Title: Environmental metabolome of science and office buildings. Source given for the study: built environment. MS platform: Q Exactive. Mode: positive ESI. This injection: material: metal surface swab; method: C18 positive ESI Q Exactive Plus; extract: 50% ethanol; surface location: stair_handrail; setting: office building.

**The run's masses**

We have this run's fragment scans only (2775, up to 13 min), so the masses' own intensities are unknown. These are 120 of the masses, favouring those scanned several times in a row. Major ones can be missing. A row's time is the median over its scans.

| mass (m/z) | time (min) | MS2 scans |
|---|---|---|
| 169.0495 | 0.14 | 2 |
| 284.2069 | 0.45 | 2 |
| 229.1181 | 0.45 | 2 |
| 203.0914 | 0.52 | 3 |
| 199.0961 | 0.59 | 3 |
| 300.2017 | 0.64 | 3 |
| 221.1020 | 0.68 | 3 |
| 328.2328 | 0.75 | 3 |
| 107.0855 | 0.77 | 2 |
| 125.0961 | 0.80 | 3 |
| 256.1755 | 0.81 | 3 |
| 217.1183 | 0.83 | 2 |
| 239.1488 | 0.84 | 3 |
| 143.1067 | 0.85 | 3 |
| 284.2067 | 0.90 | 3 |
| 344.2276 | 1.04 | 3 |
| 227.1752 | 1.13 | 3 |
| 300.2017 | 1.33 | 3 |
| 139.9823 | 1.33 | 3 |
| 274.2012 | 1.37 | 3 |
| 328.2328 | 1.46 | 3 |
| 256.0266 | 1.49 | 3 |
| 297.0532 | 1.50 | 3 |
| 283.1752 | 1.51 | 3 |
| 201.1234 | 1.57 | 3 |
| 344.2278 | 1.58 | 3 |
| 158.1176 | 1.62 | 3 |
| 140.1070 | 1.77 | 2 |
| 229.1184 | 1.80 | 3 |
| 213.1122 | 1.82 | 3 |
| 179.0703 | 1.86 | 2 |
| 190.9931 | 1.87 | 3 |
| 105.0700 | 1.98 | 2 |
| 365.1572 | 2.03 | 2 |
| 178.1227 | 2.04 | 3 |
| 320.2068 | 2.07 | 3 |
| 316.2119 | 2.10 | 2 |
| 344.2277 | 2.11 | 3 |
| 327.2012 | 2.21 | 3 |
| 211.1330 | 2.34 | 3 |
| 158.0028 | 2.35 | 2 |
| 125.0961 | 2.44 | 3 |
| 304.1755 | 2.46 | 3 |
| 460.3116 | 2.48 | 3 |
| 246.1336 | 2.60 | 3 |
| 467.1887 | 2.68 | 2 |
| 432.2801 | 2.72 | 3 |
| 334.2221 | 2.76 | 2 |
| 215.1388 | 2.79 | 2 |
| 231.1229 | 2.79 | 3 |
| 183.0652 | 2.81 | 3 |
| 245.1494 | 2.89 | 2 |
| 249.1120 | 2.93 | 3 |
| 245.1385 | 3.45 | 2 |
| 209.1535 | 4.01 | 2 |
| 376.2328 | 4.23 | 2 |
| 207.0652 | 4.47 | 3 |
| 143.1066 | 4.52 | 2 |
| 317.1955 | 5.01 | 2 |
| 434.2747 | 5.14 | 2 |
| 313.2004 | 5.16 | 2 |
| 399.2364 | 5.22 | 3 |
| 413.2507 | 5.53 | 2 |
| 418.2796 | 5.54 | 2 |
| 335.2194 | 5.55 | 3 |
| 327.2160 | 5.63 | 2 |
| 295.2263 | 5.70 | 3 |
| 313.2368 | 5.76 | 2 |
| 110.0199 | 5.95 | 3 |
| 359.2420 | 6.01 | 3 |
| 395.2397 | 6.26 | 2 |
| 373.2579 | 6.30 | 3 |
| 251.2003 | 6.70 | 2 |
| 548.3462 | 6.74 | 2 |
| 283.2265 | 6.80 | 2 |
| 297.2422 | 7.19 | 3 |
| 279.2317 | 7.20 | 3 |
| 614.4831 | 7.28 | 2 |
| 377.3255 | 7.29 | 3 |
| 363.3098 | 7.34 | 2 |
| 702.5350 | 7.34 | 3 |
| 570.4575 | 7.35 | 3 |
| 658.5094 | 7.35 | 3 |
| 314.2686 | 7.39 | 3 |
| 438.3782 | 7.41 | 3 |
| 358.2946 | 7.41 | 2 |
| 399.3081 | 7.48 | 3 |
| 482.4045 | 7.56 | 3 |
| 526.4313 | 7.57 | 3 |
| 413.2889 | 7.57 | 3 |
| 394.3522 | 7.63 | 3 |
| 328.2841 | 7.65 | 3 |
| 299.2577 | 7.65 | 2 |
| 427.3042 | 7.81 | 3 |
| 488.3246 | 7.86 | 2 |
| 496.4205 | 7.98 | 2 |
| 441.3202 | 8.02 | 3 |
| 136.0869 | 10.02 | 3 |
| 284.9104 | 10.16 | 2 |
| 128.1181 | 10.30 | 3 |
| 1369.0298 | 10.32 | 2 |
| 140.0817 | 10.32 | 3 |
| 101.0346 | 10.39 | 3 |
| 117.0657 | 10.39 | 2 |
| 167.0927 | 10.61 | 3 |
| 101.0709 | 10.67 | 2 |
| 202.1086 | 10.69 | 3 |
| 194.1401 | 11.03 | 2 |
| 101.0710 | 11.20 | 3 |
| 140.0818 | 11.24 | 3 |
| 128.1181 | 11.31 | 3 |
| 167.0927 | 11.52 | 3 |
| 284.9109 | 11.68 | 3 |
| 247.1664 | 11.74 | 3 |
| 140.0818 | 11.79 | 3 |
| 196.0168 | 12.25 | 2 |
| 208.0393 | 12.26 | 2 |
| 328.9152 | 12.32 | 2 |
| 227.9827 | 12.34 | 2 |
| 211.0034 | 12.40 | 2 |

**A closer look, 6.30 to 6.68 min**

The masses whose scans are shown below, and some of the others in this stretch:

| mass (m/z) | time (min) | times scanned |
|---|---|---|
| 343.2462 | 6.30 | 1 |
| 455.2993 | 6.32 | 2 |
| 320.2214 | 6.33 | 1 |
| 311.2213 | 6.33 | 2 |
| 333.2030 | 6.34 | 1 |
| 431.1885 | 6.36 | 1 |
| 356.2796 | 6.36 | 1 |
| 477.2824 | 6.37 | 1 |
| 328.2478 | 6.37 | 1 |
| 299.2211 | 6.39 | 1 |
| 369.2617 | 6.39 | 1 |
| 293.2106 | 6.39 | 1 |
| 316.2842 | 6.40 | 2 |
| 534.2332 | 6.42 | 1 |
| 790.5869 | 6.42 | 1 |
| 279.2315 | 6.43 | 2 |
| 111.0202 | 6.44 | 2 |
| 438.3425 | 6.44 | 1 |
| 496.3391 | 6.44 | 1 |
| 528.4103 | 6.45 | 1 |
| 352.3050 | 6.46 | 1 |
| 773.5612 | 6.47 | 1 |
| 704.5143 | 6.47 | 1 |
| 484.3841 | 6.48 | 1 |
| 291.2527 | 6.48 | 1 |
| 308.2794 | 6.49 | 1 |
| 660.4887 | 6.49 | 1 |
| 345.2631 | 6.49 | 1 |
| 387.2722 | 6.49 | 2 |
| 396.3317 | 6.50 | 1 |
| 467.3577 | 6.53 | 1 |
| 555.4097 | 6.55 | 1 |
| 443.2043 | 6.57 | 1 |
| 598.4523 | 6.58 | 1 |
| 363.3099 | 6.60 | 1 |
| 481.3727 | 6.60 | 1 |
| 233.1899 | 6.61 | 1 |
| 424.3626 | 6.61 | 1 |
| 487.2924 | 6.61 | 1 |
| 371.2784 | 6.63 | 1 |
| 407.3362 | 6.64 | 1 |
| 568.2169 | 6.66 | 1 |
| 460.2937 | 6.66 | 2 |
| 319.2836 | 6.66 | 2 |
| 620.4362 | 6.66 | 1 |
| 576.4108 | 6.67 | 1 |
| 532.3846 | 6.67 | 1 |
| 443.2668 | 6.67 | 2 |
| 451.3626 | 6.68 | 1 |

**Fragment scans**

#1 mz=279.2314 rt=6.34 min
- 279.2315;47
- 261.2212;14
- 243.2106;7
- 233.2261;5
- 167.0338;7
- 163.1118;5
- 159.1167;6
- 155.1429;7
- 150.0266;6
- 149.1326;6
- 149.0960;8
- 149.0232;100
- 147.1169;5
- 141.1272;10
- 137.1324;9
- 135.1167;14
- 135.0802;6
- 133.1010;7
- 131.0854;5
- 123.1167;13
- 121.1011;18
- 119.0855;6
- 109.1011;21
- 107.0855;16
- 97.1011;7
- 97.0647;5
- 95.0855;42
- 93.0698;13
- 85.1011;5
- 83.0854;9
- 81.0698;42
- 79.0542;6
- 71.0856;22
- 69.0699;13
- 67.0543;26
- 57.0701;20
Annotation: Composition C18H31O2+; not identified further. Likely class: Fatty Acyls.
Assigned peaks:
  57.0701 = C4H9+
  67.0543 = C5H7+
  69.0699 = C5H9+
  71.0856 = C5H11+
  79.0542 = C6H7+
  81.0698 = C6H9+
  83.0854 = C6H11+
  85.1011 = C6H13+
  93.0698 = C7H9+
  95.0855 = C7H11+
  97.0647 = C6H9O+
  97.1011 = C7H13+
  107.0855 = C8H11+
  109.1011 = C8H13+
  119.0855 = C9H11+
  121.1011 = C9H13+
  123.1167 = C9H15+
  131.0854 = C10H11+
  133.1010 = C10H13+
  135.0802 = C9H11O+
  135.1167 = C10H15+
  137.1324 = C10H17+
  141.1272 = C9H17O+
  147.1169 = C11H15+
  149.0960 = C10H13O+
  149.1326 = C11H17+
  155.1429 = C10H19O+
  163.1118 = C11H15O+
  233.2261 = C17H29+ loss of CH2O2
  243.2106 = C18H27+ loss of 2 H2O
  261.2212 = C18H29O+ loss of H2O
  279.2315 = precursor

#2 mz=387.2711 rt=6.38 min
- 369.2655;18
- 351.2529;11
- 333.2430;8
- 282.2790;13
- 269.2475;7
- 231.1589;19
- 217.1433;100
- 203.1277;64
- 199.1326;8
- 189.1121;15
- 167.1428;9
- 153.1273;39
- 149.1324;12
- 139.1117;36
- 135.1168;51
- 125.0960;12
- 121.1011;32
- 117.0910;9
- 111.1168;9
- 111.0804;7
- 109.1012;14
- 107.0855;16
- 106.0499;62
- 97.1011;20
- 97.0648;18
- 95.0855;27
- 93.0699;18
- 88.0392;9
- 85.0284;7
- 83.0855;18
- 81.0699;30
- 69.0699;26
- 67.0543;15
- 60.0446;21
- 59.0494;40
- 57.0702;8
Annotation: Small ions: 167.1428 C11H19O+, 153.1273 C10H17O+, 149.1324 C11H17+, 139.1117 C9H15O+, 135.1168 C10H15+, 125.0960 C8H13O+, 121.1011 C9H13+, 117.0910 C6H13O2+, 111.1168 C8H15+, 111.0804 C7H11O+, 109.1012 C8H13+, 107.0855 C8H11+, 106.0499 C3H8NO3+, 97.1011 C7H13+, 97.0648 C6H9O+, 95.0855 C7H11+, 93.0699 C7H9+, 88.0392 C3H6NO2+, 85.0284 C4H5O2+, 83.0855 C6H11+, 81.0699 C6H9+, 69.0699 C5H9+, 67.0543 C5H7+, 60.0446 C2H6NO+, 59.0494 C3H7O+, 57.0702 C4H9+.

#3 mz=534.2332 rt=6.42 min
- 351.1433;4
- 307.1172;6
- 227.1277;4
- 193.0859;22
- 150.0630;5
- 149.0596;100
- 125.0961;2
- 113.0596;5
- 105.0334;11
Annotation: C27H36NO10+; most likely C27H32O10 as [M+NH4]+. No structure assigned. Likely class: Benzene and substituted derivatives.
Assigned peaks:
  105.0334 = C7H5O+
  113.0596 = C6H9O2+
  149.0596 = C9H9O2+
  193.0859 = C11H13O3+
  307.1172 = C16H19O6+
Possible structures for C27H32O10 [M+NH4]+ (probability):
  17% O=C(CCCC(=O)OCCOCCOC(=O)c1ccccc1)OCCOCCOC(=O)c1ccccc1 (in silico)
  3% CC(CC(=O)OCCOCCOC(=O)c1ccccc1)C(=O)OCCOCCOC(=O)c1ccccc1 (in silico)
  80% none of these

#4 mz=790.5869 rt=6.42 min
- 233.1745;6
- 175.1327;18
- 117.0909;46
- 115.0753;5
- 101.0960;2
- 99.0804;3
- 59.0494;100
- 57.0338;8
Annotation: Likely CC(O)COC(C)COC(C)COC(C)COC(C)COC(C)COC(C)COC(C)COC(C)COC(C)COC(C)COC(C)COC(C)CO (C39H80O14, [M+NH4]+). Likely class: Organooxygen compounds.
Assigned peaks:
  57.0338 = C3H5O+
  59.0494 = C3H7O+
  115.0753 = C6H11O2+
  117.0909 = C6H13O2+
  175.1327 = C9H19O3+
  233.1745 = C12H25O4+
Possible structures for C39H80O14 [M+NH4]+ (probability):
  77% CC(O)COC(C)COC(C)COC(C)COC(C)COC(C)COC(C)COC(C)COC(C)COC(C)COC(C)COC(C)COC(C)CO
  23% none of these

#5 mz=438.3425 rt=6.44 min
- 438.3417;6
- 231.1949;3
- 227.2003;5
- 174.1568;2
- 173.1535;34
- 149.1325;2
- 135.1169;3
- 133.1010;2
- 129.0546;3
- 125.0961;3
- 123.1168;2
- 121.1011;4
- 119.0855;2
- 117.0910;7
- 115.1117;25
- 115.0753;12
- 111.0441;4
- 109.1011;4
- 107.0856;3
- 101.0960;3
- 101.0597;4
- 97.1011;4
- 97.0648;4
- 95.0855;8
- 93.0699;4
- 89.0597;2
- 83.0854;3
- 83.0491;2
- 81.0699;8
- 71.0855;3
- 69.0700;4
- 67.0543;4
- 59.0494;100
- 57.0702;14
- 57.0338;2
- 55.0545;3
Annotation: Ion formula probably C22H48NO7+. This spectrum alone may not be enough to confirm it.
Assigned peaks:
  57.0702 = C4H9+
  59.0494 = C3H7O+
  67.0543 = C5H7+
  81.0699 = C6H9+
  95.0855 = C7H11+
  97.1011 = C7H13+
  101.0597 = C5H9O2+
  115.0753 = C6H11O2+
  115.1117 = C7H15O+
  117.0910 = C6H13O2+
  173.1535 = C10H21O2+
  227.2003 = C14H27O2+
  438.3417 = precursor

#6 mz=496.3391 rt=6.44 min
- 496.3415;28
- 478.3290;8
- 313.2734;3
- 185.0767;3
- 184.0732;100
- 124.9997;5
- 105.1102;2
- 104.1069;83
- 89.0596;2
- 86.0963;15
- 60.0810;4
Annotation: Fragments are those of a lysophosphatidylcholine. Mass fits LPC 16:0, C24H50NO7P, as [M+H]+.
Assigned peaks:
  60.0810 = C3H10N+
  86.0963 = C5H12N+
  104.1069 = C5H14NO+
  124.9997 = C2H6O4P+
  184.0732 = C5H15NO4P+
  478.3290 = C24H49NO6P+ loss of H2O
  496.3415 = precursor

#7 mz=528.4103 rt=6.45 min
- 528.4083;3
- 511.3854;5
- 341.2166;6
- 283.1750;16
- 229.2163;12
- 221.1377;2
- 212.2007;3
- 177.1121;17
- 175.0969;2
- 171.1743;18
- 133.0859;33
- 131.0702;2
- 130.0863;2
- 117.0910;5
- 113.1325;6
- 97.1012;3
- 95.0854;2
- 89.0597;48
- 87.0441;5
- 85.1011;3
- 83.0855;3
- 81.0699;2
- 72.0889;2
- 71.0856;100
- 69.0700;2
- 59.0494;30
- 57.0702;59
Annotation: C26H58NO9+; most likely C26H54O9 as [M+NH4]+. No structure assigned. Likely class: Organooxygen compounds.
Assigned peaks:
  57.0702 = C4H9+
  59.0494 = C3H7O+
  71.0856 = C5H11+
  87.0441 = C4H7O2+
  89.0597 = C4H9O2+
  113.1325 = C8H17+
  117.0910 = C6H13O2+
  133.0859 = C6H13O3+
  171.1743 = C11H23O+
  177.1121 = C8H17O4+
  229.2163 = C14H29O2+
  283.1750 = C12H27O7+
  341.2166 = C15H33O8+
  511.3854 = C26H55O9+ loss of NH3
  528.4083 = precursor
Possible structures for C26H54O9 [M+NH4]+ (probability):
  11% CCCCCCCCOCC(C)OCC(C)OCCOCCOCCOCCOCCOCCO (in silico)
  3% CCCCCCCCCCOCCOCCOCCOCCOCCOCCOCCOCCO
  3% CCCCC(CC)COCC(C)OCC(C)OCCOCCOCCOCCOCCOCCO (in silico)
  83% none of these

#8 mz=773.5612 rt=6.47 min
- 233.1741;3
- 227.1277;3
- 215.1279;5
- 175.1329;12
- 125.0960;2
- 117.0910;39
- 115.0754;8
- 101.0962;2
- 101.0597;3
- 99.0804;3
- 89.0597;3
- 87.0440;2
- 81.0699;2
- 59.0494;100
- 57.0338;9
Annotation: Appears at about the same time as scan 4, and the two masses fit one molecule, C39H80O14, as [M+NH4]+ there and [M+H]+ here. So this ion is probably C39H81O14+.
Assigned peaks:
  57.0338 = C3H5O+
  59.0494 = C3H7O+
  115.0754 = C6H11O2+
  117.0910 = C6H13O2+
  175.1329 = C9H19O3+
  215.1279 = C11H19O4+

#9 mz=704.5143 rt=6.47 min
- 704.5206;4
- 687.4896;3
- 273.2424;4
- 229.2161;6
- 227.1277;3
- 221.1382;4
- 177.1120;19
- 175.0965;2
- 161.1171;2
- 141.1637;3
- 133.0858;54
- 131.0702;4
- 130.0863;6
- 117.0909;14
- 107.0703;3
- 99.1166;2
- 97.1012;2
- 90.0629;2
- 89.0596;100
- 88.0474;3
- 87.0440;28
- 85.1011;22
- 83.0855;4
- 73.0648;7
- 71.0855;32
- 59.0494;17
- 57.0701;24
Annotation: C34H74NO13+; most likely C34H70O13 as [M+NH4]+. No structure assigned. Likely class: Organooxygen compounds.
Assigned peaks:
  57.0701 = C4H9+
  59.0494 = C3H7O+
  71.0855 = C5H11+
  73.0648 = C4H9O+
  85.1011 = C6H13+
  87.0440 = C4H7O2+
  89.0596 = C4H9O2+
  117.0909 = C6H13O2+
  133.0858 = C6H13O3+
  177.1120 = C8H17O4+
  229.2161 = C14H29O2+
  273.2424 = C16H33O3+
  704.5206 = precursor
Possible structures for C34H70O13 [M+NH4]+ (probability):
  21% CCCCCCCCOCC(C)OCC(C)OCCOCCOCCOCCOCCOCCOCCOCCOCCOCCO (in silico)
  79% none of these

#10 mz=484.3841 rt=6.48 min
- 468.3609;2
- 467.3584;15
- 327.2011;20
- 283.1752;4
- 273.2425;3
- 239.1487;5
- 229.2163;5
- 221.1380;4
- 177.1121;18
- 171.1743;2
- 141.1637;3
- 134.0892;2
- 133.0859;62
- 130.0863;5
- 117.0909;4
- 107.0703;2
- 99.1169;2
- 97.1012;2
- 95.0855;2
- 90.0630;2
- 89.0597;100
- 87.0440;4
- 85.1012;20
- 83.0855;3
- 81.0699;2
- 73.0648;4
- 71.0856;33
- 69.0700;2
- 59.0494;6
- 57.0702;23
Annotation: [M+NH4]+ of C24H50O8; a weak lead is CCCCCCCCCCOCCOCCOCCOCCOCCOCCOCCO or something close to it.
Assigned peaks:
  57.0702 = C4H9+
  59.0494 = C3H7O+
  71.0856 = C5H11+
  85.1012 = C6H13+
  87.0440 = C4H7O2+
  89.0597 = C4H9O2+
  133.0859 = C6H13O3+
  177.1121 = C8H17O4+
  229.2163 = C14H29O2+
  239.1487 = C10H23O6+
  327.2011 = C14H31O8+
  467.3584 = C24H51O8+ loss of NH3

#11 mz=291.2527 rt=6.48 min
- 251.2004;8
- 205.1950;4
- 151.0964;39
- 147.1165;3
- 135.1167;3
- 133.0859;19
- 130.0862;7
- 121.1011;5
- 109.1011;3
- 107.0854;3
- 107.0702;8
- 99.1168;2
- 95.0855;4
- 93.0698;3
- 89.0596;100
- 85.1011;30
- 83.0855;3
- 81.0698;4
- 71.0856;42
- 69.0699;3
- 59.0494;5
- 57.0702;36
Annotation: [M+H]+ of C16H34O4; a weak lead is 2-[2-(2-decoxyethoxy)ethoxy]ethanol, CCCCCCCCCCOCCOCCOCCO or something close to it. Likely class: Organooxygen compounds.
Assigned peaks:
  57.0702 = C4H9+
  59.0494 = C3H7O+
  71.0856 = C5H11+
  81.0698 = C6H9+
  85.1011 = C6H13+
  95.0855 = C7H11+
  107.0702 = C4H11O3+
  121.1011 = C9H13+
  151.0964 = C6H15O4+
  205.1950 = C15H25+

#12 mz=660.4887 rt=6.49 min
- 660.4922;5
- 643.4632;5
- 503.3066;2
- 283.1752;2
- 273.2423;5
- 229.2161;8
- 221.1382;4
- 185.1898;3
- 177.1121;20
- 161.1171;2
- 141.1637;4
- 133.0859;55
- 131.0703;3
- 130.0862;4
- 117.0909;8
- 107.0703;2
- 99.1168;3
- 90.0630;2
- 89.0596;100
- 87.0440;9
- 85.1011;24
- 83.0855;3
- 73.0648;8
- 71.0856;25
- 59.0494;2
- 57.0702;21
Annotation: [M+NH4]+ of C32H66O12; a weak lead is CCCCCCCCCCOCCOCCOCCOCCOCCOCCOCCOCCOCCOCCOCCO or something close to it. Likely class: Organooxygen compounds.
Assigned peaks:
  57.0702 = C4H9+
  71.0856 = C5H11+
  73.0648 = C4H9O+
  85.1011 = C6H13+
  87.0440 = C4H7O2+
  89.0596 = C4H9O2+
  117.0909 = C6H13O2+
  133.0859 = C6H13O3+
  177.1121 = C8H17O4+
  229.2161 = C14H29O2+
  273.2423 = C16H33O3+
  643.4632 = C32H67O12+ loss of NH3
  660.4922 = precursor

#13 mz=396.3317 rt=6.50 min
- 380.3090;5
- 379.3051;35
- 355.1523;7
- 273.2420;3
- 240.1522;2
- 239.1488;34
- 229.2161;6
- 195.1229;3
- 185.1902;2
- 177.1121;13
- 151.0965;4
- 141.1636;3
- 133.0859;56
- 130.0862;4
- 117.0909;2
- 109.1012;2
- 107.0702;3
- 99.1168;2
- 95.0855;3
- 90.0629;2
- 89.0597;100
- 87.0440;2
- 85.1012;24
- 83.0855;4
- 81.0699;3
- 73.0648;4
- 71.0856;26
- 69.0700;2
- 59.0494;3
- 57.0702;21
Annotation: [M+NH4]+ of C20H42O6; a weak lead is 2-[2-[2-[2-(2-decoxyethoxy)ethoxy]ethoxy]ethoxy]ethanol, CCCCCCCCCCOCCOCCOCCOCCOCCO or something close to it.
Assigned peaks:
  57.0702 = C4H9+
  71.0856 = C5H11+
  83.0855 = C6H11+
  85.1012 = C6H13+
  89.0597 = C4H9O2+
  133.0859 = C6H13O3+
  151.0965 = C6H15O4+
  177.1121 = C8H17O4+
  239.1488 = C10H23O6+
  379.3051 = C20H43O6+ loss of NH3

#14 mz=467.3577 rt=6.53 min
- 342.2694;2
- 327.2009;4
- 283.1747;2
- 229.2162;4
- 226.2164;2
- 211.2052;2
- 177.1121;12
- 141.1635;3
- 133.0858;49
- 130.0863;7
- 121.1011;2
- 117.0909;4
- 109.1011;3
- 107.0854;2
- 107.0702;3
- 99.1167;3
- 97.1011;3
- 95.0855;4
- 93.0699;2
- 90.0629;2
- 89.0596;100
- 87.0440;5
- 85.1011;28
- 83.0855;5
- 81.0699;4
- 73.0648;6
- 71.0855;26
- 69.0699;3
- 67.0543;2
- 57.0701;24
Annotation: Comes out with scan 10, and together they fit one molecule, C24H50O8, as [M+NH4]+ there and [M+H]+ here. [M+H]+ of C24H50O8; a weak lead is CCCCCCCCCCOCCOCCOCCOCCOCCOCCOCCO or something close to it. Likely class: Organooxygen compounds.
Assigned peaks:
  57.0701 = C4H9+
  71.0855 = C5H11+
  73.0648 = C4H9O+
  83.0855 = C6H11+
  85.1011 = C6H13+
  87.0440 = C4H7O2+
  89.0596 = C4H9O2+
  95.0855 = C7H11+
  133.0858 = C6H13O3+
  177.1121 = C8H17O4+

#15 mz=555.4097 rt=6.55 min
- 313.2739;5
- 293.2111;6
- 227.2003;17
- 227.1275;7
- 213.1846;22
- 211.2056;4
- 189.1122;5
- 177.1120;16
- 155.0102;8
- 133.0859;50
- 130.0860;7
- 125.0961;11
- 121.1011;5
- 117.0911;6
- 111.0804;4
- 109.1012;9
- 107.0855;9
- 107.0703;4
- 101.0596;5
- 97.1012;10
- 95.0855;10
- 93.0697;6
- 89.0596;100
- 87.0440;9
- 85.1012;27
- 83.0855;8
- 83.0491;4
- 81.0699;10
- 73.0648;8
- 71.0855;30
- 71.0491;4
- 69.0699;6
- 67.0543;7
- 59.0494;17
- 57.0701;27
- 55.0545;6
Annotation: C28H59O10+; most likely C28H58O10 as [M+H]+. No structure assigned. Likely class: Organooxygen compounds.
Assigned peaks:
  55.0545 = C4H7+
  57.0701 = C4H9+
  59.0494 = C3H7O+
  67.0543 = C5H7+
  69.0699 = C5H9+
  71.0855 = C5H11+
  73.0648 = C4H9O+
  81.0699 = C6H9+
  83.0855 = C6H11+
  85.1012 = C6H13+
  87.0440 = C4H7O2+
  89.0596 = C4H9O2+
  93.0697 = C7H9+
  95.0855 = C7H11+
  97.1012 = C7H13+
  101.0596 = C5H9O2+
  107.0855 = C8H11+
  109.1012 = C8H13+
  117.0911 = C6H13O2+
  121.1011 = C9H13+
  125.0961 = C8H13O+
  133.0859 = C6H13O3+
  177.1120 = C8H17O4+
  189.1122 = C9H17O4+
  213.1846 = C13H25O2+
  227.1275 = C12H19O4+
  227.2003 = C14H27O2+
  293.2111 = C18H29O3+
Possible structures for C28H58O10 [M+H]+ (probability):
  52% CCCCCCCCCCOCCOCCOCCOCCOCCOCCOCCOCCOCCO
  6% CC(C)CCCCCCCOCCOCCOCCOCCOCCOCCOCCOCCOCCO
  42% none of these

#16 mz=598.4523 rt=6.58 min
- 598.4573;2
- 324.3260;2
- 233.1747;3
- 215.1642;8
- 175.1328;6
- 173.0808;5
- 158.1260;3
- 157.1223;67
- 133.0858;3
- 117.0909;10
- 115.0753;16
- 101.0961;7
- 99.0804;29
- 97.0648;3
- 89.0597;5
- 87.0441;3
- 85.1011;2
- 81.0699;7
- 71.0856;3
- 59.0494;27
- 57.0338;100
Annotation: C30H64NO10+; most likely C30H60O10 as [M+NH4]+. No structure assigned. Likely class: Organooxygen compounds.
Assigned peaks:
  57.0338 = C3H5O+
  59.0494 = C3H7O+
  81.0699 = C6H9+
  89.0597 = C4H9O2+
  99.0804 = C6H11O+
  101.0961 = C6H13O+
  115.0753 = C6H11O2+
  117.0909 = C6H13O2+
  157.1223 = C9H17O2+
  173.0808 = C8H13O4+
  175.1328 = C9H19O3+
  215.1642 = C12H23O3+
  598.4573 = precursor
Possible structures for C30H60O10 [M+NH4]+ (probability):
  18% C=CCOCC(C)OCC(C)OCC(C)OCC(C)OCC(C)OCC(C)OCC(C)OCC(C)OCC(C)O (in silico)
  5% C=CCOC(C)COC(C)COC(C)COC(C)COC(C)COC(C)COC(C)COC(C)COC(C)CO (in silico)
  77% none of these

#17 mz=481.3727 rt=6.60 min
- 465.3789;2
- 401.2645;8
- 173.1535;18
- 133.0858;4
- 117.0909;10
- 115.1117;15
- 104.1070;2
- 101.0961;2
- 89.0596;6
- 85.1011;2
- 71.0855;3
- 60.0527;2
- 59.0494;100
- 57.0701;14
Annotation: Level 3: related to the [M+H]+ ion of PPG (8), CC(O)COC(C)COC(C)COC(C)COC(C)COC(C)COC(C)COC(C)CO, with +CH2 -O (-1.9793 Da). Ion C25H53O8+, neutral C25H52O8. The link is tentative.
Assigned peaks:
  57.0701 = C4H9+
  59.0494 = C3H7O+
  101.0961 = C6H13O+
  115.1117 = C7H15O+
  117.0909 = C6H13O2+
  173.1535 = C10H21O2+

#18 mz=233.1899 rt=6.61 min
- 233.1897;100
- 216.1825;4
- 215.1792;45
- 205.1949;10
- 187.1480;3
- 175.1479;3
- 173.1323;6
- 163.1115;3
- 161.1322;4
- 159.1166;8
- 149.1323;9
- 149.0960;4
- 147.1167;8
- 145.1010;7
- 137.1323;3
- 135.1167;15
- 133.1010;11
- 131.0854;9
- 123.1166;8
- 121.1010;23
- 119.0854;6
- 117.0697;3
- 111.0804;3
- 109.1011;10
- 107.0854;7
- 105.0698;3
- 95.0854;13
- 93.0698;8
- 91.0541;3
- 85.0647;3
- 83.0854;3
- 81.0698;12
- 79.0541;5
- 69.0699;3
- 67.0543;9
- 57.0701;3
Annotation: Composition C16H25O+; not identified further. Possibly formed in the source.
Assigned peaks:
  57.0701 = C4H9+
  67.0543 = C5H7+
  69.0699 = C5H9+
  79.0541 = C6H7+
  81.0698 = C6H9+
  83.0854 = C6H11+
  85.0647 = C5H9O+
  91.0541 = C7H7+
  93.0698 = C7H9+
  95.0854 = C7H11+
  105.0698 = C8H9+
  107.0854 = C8H11+
  109.1011 = C8H13+
  111.0804 = C7H11O+
  117.0697 = C9H9+
  119.0854 = C9H11+
  121.1010 = C9H13+
  123.1166 = C9H15+
  131.0854 = C10H11+
  133.1010 = C10H13+
  135.1167 = C10H15+ loss of C6H10O
  137.1323 = C10H17+ loss of C6H8O
  145.1010 = C11H13+ loss of C5H12O
  147.1167 = C11H15+ loss of C5H10O
  149.0960 = C10H13O+ loss of C6H12
  149.1323 = C11H17+ loss of C5H8O
  159.1166 = C12H15+ loss of C4H10O
  161.1322 = C12H17+ loss of C4H8O
  163.1115 = C11H15O+ loss of C5H10
  173.1323 = C13H17+ loss of C3H8O
  175.1479 = C13H19+ loss of C3H6O
  187.1480 = C14H19+ loss of C2H6O
  205.1949 = C15H25+ loss of CO
  215.1792 = C16H23+ loss of H2O
  233.1897 = precursor

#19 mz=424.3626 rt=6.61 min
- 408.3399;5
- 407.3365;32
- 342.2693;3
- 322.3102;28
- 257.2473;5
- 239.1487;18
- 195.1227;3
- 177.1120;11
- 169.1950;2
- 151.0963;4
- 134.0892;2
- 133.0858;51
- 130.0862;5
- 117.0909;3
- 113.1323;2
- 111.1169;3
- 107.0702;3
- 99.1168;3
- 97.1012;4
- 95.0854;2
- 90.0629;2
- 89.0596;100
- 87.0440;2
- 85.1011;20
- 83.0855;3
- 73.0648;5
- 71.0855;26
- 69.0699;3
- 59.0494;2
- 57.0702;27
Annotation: Composition C22H50NO6+; not identified further. Likely class: Organooxygen compounds.
Assigned peaks:
  57.0702 = C4H9+
  71.0855 = C5H11+
  73.0648 = C4H9O+
  85.1011 = C6H13+
  97.1012 = C7H13+
  151.0963 = C6H15O4+
  239.1487 = C10H23O6+
  322.3102 = C21H40NO+
  407.3365 = C22H47O6+ loss of NH3

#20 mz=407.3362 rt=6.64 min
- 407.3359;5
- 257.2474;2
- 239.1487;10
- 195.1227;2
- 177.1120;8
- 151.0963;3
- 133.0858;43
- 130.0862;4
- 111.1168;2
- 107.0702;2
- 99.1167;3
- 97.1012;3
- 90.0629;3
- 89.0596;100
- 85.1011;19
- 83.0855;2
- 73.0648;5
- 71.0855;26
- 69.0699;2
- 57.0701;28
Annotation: C22H46O6, seen as [M+H]+. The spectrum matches Laureth-5, CCCCCCCCCCCCOCCOCCOCCOCCOCCO (MSI level 2). Branching and double-bond position are not determined by this spectrum. Belongs to Organooxygen compounds.
Assigned peaks:
  57.0701 = C4H9+
  69.0699 = C5H9+
  71.0855 = C5H11+
  73.0648 = C4H9O+
  83.0855 = C6H11+
  85.1011 = C6H13+
  97.1012 = C7H13+
  99.1167 = C7H15+
  111.1168 = C8H15+
  151.0963 = C6H15O4+
  195.1227 = C8H19O5+
  239.1487 = C10H23O6+
  407.3359 = precursor

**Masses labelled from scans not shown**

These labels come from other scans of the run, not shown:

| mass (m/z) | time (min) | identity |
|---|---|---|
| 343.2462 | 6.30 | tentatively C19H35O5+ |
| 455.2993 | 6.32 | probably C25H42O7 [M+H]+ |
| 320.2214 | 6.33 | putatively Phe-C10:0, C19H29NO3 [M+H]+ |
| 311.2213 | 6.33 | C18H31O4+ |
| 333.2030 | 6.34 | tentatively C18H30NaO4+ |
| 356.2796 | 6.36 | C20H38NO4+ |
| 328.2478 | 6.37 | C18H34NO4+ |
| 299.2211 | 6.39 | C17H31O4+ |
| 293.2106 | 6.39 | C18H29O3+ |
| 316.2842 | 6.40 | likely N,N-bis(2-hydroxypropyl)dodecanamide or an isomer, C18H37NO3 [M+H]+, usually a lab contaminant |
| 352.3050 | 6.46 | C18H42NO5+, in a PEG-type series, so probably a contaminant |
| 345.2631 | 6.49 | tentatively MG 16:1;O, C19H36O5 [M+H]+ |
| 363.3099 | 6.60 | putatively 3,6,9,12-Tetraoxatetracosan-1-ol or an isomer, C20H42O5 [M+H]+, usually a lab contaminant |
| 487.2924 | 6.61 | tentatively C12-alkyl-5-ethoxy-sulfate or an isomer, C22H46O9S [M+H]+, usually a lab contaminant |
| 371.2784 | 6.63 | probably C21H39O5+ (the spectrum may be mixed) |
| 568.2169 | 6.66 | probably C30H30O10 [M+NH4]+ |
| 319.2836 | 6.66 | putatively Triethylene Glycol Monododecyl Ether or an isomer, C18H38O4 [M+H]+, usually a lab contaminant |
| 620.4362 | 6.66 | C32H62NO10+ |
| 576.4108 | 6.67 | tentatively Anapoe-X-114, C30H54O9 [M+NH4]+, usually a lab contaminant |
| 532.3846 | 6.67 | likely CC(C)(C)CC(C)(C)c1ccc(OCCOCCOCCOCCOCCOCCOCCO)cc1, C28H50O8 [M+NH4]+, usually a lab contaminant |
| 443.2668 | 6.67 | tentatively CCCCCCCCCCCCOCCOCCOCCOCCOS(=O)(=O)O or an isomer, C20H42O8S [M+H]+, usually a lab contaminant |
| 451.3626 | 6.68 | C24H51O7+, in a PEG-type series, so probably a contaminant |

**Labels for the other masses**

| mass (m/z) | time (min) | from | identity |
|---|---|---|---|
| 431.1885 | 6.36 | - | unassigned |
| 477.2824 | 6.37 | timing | probably [M+Na]+ of the molecule that gives 455.2993 (C25H42O7) |
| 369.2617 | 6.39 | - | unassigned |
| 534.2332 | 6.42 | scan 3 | probably C27H32O10 [M+NH4]+ |
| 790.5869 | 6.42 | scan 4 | likely CC(O)COC(C)COC(C)COC(C)COC(C)COC(C)COC(C)COC(C)COC(C)COC(C)COC(C)COC(C)COC(C)CO, C39H80O14 [M+NH4]+, usually a lab contaminant |
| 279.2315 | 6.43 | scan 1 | C18H31O2+ |
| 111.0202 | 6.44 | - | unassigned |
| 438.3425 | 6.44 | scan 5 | tentatively C22H48NO7+ |
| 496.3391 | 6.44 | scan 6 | LPC 16:0, C24H50NO7P [M+H]+ |
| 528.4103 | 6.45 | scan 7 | probably C26H54O9 [M+NH4]+, in a PEG-type series, so probably a contaminant |
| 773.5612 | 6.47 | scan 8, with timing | probably [M+H]+ of the molecule that gives 790.5869 (C39H80O14), usually a lab contaminant |
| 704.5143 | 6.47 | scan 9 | probably C34H70O13 [M+NH4]+ |
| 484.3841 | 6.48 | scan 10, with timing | probably [M+NH4]+ of the molecule that gives 467.3577 (tentatively CCCCCCCCCCOCCOCCOCCOCCOCCOCCOCCO or an isomer), usually a lab contaminant |
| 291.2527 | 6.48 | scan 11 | tentatively 2-[2-(2-decoxyethoxy)ethoxy]ethanol or an isomer, C16H34O4 [M+H]+, usually a lab contaminant |
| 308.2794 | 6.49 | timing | probably [M+NH4]+ of the molecule that gives 291.2527 (tentatively 2-[2-(2-decoxyethoxy)ethoxy]ethanol or an isomer), usually a lab contaminant |
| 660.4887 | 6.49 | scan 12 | tentatively CCCCCCCCCCOCCOCCOCCOCCOCCOCCOCCOCCOCCOCCOCCO or an isomer, C32H66O12 [M+NH4]+, usually a lab contaminant |
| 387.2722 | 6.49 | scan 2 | unassigned |
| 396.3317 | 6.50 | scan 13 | tentatively 2-[2-[2-[2-(2-decoxyethoxy)ethoxy]ethoxy]ethoxy]ethanol or an isomer, C20H42O6 [M+NH4]+, usually a lab contaminant |
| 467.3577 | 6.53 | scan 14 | tentatively CCCCCCCCCCOCCOCCOCCOCCOCCOCCOCCO or an isomer, C24H50O8 [M+H]+, usually a lab contaminant |
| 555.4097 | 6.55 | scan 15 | probably C28H58O10 [M+H]+, in a PEG-type series, so probably a contaminant |
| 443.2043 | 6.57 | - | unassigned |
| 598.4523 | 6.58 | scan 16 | probably C30H60O10 [M+NH4]+ |
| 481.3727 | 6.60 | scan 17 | probably C25H52O8 [M+H]+ |
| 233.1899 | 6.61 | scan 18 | C16H25O+ |
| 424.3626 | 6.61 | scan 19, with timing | probably [M+NH4]+ of the molecule that gives 407.3362 (putatively Laureth-5 or an isomer), usually a lab contaminant |
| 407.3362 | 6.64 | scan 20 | putatively Laureth-5 or an isomer, C22H46O6 [M+H]+, usually a lab contaminant |
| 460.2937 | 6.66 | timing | probably [M+NH4]+ of the molecule that gives 443.2668 (tentatively CCCCCCCCCCCCOCCOCCOCCOCCOS(=O)(=O)O or an isomer), usually a lab contaminant |

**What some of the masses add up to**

- At 6.32 min, 2 masses probably come from one molecule, C25H42O7: 455.2993 [M+H]+ and 477.2824 [M+Na]+.
- At 6.42 min, 2 masses probably come from one molecule, likely CC(O)COC(C)COC(C)COC(C)COC(C)COC(C)COC(C)COC(C)COC(C)COC(C)COC(C)COC(C)COC(C)CO (C39H80O14), usually a lab contaminant: 790.5869 [M+NH4]+ and 773.5612 [M+H]+.
- At 6.48 min, 2 masses probably come from one molecule, tentatively 2-[2-(2-decoxyethoxy)ethoxy]ethanol or an isomer (C16H34O4), usually a lab contaminant: 291.2527 [M+H]+ and 308.2794 [M+NH4]+.
- At 6.53 min, 2 masses probably come from one molecule, tentatively CCCCCCCCCCOCCOCCOCCOCCOCCOCCOCCO or an isomer (C24H50O8), usually a lab contaminant: 467.3577 [M+H]+ and 484.3841 [M+NH4]+.
- At 6.64 min, 2 masses probably come from one molecule, putatively Laureth-5 or an isomer (C22H46O6), usually a lab contaminant: 407.3362 [M+H]+ and 424.3626 [M+NH4]+.
- At 6.67 min, 2 masses probably come from one molecule, tentatively CCCCCCCCCCCCOCCOCCOCCOCCOS(=O)(=O)O or an isomer (C20H42O8S), usually a lab contaminant: 443.2668 [M+H]+ and 460.2937 [M+NH4]+.